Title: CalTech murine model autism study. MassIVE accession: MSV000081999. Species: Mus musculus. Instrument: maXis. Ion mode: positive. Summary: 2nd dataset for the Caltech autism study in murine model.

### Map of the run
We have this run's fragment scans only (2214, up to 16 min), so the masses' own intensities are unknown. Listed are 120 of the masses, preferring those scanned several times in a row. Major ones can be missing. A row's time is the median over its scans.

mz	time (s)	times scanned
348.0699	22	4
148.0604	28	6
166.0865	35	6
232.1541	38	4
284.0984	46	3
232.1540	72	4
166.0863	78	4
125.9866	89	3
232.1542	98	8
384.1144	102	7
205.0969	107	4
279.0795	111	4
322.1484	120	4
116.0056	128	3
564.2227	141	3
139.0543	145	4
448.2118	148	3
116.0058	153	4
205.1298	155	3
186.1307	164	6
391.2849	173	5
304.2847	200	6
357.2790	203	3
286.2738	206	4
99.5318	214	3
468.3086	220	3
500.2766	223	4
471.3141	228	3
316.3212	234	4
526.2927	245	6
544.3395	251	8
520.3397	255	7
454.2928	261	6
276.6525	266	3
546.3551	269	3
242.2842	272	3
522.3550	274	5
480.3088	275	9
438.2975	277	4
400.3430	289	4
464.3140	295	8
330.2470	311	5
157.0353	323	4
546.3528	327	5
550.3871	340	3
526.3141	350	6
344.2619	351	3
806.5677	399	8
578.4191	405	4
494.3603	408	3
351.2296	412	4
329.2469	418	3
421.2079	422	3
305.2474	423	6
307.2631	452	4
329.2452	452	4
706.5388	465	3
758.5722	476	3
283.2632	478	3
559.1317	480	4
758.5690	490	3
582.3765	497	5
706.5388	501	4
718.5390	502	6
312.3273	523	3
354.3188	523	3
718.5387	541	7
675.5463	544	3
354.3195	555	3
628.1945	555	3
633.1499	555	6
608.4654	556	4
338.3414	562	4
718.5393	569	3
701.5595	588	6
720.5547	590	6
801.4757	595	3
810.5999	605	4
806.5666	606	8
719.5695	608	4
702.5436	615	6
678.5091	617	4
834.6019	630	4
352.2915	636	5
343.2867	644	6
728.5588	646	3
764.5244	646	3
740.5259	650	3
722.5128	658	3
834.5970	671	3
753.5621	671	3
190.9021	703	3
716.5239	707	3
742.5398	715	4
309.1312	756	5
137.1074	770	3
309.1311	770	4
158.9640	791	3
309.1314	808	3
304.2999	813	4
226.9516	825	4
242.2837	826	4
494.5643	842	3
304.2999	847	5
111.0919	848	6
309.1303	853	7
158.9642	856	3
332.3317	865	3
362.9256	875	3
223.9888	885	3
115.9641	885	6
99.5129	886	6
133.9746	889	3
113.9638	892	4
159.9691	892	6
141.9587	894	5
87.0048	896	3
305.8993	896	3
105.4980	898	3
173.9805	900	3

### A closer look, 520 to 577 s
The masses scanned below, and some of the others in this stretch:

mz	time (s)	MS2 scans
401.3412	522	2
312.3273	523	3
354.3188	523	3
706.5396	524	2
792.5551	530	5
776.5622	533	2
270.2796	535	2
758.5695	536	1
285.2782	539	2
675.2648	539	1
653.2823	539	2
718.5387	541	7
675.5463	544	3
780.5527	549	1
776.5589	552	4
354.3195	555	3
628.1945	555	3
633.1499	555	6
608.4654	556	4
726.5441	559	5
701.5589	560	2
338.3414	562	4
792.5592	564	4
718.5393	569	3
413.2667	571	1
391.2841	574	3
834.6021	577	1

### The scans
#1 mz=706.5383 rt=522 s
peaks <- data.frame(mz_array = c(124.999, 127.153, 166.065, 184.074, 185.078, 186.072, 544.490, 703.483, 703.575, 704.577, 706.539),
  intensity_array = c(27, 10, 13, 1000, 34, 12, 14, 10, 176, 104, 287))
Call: Lipid: PC 30:0 (C38H76NO8P, [M+H]+).
Fragment ions: 184.074: C5H15NO4P+; 706.539: C38H77NO8P+ precursor

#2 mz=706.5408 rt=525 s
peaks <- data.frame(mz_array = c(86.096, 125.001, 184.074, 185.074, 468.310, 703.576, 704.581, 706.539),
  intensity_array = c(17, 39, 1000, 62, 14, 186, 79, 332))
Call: PC 30:0, C38H76NO8P, [M+H]+; phosphatidylcholine by its class-specific fragments.

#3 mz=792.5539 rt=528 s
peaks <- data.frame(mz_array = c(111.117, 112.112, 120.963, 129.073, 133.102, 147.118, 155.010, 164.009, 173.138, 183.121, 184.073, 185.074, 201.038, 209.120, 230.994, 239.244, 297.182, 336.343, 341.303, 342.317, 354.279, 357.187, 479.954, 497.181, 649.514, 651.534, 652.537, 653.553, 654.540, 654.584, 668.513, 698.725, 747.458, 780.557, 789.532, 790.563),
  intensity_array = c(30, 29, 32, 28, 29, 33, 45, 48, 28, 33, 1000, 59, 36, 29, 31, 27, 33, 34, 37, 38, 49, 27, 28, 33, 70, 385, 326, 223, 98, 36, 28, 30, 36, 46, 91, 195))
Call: The ion is C45H79NO8P+.
Fragment ions: 155.010: C3H8O5P+; 184.073: C5H15NO4P+; 354.279: C24H36NO+; 651.534: C43H71O4+; 653.553: C43H73O4+

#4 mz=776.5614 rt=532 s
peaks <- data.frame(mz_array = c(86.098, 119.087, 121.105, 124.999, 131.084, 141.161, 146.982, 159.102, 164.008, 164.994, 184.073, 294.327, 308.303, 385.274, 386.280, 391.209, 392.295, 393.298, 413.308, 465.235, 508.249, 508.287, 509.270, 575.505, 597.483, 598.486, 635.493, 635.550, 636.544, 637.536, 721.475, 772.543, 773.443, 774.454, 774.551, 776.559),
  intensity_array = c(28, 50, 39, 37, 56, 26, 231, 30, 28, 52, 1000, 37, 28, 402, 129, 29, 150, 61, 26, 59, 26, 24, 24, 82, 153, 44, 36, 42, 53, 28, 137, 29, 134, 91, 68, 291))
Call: The ion is C45H79NO7P+. Likely class: Glycerophospholipids.
Fragment ions: 164.994: C4H6O5P+; 184.073: C5H15NO4P+; 385.274: C25H37O3+; 386.280: C21H41NO3P+; 392.295: C27H38NO+; 635.550: C40H76O3P+; 776.559: C45H79NO7P+ precursor

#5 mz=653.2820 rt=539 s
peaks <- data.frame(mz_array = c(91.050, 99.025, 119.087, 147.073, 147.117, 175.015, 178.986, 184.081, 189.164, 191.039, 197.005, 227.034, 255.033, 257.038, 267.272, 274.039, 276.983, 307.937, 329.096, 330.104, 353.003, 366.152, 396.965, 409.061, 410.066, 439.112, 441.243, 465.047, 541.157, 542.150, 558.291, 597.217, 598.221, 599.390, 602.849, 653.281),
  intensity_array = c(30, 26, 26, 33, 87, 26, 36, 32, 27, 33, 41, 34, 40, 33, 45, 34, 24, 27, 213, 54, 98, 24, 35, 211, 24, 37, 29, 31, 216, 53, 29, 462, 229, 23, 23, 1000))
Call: Neutral losses: C4H8 to 597.217. By mass alone: 147.117 C11H15+.

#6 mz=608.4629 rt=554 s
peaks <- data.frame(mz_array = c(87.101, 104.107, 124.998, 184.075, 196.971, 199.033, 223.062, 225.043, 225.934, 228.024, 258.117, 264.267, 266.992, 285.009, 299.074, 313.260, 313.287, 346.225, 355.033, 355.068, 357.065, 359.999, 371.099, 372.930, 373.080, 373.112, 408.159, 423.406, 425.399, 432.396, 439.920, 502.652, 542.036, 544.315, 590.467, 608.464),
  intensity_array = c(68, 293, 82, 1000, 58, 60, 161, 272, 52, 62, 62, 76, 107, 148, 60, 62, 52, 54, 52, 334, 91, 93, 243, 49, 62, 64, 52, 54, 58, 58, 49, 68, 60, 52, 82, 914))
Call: Likely formula C32H66NO7P ([M+H]+, ion C32H67NO7P+). Likely class: Glycerophospholipids.
Fragment ions: 104.107: C5H14NO+; 124.998: C2H6O4P+; 184.075: C12H10NO+; 264.267: C18H34N+; 313.287: C23H37+; 425.399: C27H53O3+; 608.464: C32H67NO7P+ precursor

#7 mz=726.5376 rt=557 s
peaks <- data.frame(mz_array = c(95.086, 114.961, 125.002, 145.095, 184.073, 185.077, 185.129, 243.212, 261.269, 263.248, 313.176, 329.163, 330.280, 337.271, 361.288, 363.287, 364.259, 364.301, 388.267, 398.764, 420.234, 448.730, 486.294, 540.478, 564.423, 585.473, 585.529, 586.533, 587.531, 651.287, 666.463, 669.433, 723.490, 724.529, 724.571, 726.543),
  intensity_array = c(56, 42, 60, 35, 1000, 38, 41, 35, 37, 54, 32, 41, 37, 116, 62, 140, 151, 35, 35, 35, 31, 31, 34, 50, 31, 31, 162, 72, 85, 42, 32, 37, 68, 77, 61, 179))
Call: Tentative composition C41H77NO7P+.
Fragment ions: 95.086: C7H11+; 184.073: C5H15NO4P+; 337.271: C21H37O3+; 363.287: C23H39O3+; 364.259: C18H39NO4P+; 540.478: C36H62NO2+; 726.543: C41H77NO7P+ precursor

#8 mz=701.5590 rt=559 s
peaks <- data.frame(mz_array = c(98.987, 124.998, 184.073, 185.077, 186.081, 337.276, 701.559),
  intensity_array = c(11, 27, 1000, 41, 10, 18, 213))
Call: Fragments are those of a sphingomyelin. Mass fits SM 34:2;O2, C39H77N2O6P, as [M+H]+.
Fragment ions: 184.073: C5H15NO4P+; 701.559: C39H78N2O6P+ precursor

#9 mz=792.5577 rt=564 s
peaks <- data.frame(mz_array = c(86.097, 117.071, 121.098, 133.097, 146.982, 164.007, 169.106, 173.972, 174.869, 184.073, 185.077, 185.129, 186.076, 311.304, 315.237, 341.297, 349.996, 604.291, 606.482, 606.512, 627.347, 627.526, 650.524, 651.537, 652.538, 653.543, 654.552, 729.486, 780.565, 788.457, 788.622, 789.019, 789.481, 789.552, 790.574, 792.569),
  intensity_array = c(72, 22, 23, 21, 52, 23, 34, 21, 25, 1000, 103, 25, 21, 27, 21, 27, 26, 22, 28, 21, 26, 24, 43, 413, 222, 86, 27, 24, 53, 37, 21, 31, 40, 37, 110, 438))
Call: The ion is C45H79NO8P+.
Fragment ions: 86.097: C5H12N+; 184.073: C5H15NO4P+; 650.524: C39H73NO4P+; 651.537: C43H71O4+

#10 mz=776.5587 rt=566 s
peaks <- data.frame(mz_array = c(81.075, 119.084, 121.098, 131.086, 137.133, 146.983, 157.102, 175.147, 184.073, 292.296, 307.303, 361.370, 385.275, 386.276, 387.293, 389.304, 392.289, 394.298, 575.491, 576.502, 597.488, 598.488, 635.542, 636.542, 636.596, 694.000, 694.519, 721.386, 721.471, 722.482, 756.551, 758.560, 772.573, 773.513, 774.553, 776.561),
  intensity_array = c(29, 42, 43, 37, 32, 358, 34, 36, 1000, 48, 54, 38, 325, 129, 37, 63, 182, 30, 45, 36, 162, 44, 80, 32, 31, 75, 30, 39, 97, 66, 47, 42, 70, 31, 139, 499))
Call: The ion is C45H79NO7P+. Likely class: Glycerophospholipids.
Fragment ions: 119.084: C9H11+; 146.983: C4H4O4P+; 184.073: C5H15NO4P+; 389.304: C25H41O3+; 392.289: C20H43NO4P+; 635.542: C43H71O3+; 776.561: C45H79NO7P+ precursor

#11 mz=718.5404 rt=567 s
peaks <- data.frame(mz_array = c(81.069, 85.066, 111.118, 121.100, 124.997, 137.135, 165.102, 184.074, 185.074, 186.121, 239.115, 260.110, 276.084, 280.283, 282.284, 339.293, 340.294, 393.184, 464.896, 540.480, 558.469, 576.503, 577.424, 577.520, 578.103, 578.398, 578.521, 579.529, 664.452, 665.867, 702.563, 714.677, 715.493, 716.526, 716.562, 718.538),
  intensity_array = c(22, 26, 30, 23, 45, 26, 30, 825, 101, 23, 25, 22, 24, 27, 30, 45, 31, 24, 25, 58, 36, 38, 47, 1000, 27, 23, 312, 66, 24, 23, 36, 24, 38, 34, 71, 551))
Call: The ion is C39H77NO8P+. Likely class: Glycerophospholipids.
Fragment ions: 184.074: C5H15NO4P+; 577.424: C31H62O7P+; 577.520: C37H69O4+; 718.538: C39H77NO8P+ precursor

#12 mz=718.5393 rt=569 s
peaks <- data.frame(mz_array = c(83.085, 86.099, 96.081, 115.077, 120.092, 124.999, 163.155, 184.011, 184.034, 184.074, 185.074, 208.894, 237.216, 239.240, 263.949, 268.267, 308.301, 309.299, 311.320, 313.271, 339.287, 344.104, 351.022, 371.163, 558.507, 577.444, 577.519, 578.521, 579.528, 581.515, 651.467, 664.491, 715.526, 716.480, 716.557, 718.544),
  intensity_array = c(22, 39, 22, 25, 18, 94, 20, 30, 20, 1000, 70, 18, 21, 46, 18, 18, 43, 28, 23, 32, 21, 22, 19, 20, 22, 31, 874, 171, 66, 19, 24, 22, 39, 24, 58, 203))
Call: The ion is C39H77NO8P+. Likely class: Glycerophospholipids.
Fragment ions: 124.999: C2H6O4P+; 577.519: C37H69O4+; 718.544: C39H77NO8P+ precursor

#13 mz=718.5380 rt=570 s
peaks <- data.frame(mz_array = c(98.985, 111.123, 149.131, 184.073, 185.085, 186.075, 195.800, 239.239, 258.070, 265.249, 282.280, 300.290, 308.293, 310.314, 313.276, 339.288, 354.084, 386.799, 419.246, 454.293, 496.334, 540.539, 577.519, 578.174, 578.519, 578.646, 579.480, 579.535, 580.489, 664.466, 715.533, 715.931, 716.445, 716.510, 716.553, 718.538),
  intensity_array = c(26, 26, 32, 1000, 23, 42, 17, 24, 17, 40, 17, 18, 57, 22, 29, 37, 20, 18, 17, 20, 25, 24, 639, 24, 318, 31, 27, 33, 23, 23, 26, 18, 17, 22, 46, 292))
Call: The ion is C39H77NO8P+. Likely class: Glycerophospholipids.
Fragment ions: 184.073: C5H15NO4P+; 308.293: C20H38NO+; 577.519: C37H69O4+; 718.538: C39H77NO8P+ precursor

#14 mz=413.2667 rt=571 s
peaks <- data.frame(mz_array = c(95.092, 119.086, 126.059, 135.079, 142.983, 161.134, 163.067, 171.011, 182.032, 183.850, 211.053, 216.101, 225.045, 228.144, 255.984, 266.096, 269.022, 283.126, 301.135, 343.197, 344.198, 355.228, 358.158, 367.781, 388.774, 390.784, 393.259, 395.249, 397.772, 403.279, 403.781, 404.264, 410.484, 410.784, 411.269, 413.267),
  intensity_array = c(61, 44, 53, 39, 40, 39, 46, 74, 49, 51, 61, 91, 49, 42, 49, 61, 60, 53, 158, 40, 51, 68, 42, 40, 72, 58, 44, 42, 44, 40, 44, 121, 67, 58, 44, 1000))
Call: Tentative composition C24H38NaO4+.

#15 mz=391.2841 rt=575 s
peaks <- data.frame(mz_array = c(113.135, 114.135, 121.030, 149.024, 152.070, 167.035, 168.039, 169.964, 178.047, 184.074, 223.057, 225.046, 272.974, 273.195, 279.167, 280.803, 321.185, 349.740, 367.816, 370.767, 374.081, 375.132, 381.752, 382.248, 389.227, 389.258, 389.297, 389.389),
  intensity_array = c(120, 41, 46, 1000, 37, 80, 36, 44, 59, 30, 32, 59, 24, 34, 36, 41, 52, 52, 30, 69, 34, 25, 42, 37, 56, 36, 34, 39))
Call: Likely formula C24H38O4 ([M+H]+, ion C24H39O4+). Likely class: Benzene and substituted derivatives.
Fragment ions: 149.024: C8H5O3+
Possible structures for C24H38O4 [M+H]+ (probability): 2-hexadecoxycarbonylbenzoic acid, CCCCCCCCCCCCCCCCOC(=O)c1ccccc1C(=O)O, p=0.08; Dioctyl Phthalate, CCCCCCCCOC(=O)c1ccccc1C(=O)OCCCCCCCC, p=0.05; 1-O-heptyl 2-O-nonyl benzene-1,2-dicarboxylate, CCCCCCCCCOC(=O)c1ccccc1C(=O)OCCCCCCC, p=0.03; something else, p=0.84

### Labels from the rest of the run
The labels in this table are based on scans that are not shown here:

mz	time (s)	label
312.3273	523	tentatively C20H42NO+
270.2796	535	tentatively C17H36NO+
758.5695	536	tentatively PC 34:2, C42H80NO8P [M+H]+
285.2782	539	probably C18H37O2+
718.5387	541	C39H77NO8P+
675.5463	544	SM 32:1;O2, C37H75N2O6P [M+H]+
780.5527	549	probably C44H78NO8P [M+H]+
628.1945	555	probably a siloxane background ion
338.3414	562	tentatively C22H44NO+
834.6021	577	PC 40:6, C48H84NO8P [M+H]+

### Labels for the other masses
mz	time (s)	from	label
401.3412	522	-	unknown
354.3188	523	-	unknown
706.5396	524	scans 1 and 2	PC 30:0, C38H76NO8P [M+H]+
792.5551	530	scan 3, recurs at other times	C45H79NO8P+ (perhaps background, or a peak's tail)
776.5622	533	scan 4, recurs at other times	C45H79NO7P+ (perhaps background, or a peak's tail)
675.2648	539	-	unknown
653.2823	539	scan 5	unknown
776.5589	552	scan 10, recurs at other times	C45H79NO7P+ (perhaps background, or a peak's tail)
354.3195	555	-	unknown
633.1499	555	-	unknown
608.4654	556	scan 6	probably C32H66NO7P [M+H]+
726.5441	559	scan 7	tentatively C41H77NO7P+
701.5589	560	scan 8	SM 34:2;O2, C39H77N2O6P [M+H]+
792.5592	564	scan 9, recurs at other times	C45H79NO8P+ (perhaps background, or a peak's tail)
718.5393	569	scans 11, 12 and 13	C39H77NO8P+
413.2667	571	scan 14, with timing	probably [M+Na]+ of the molecule that gives 391.2841 (C24H38O4)
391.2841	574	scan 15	probably C24H38O4 [M+H]+

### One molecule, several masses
- At 574 s, 2 masses probably come from one molecule, C24H38O4: 391.2841 [M+H]+ and 413.2667 [M+Na]+.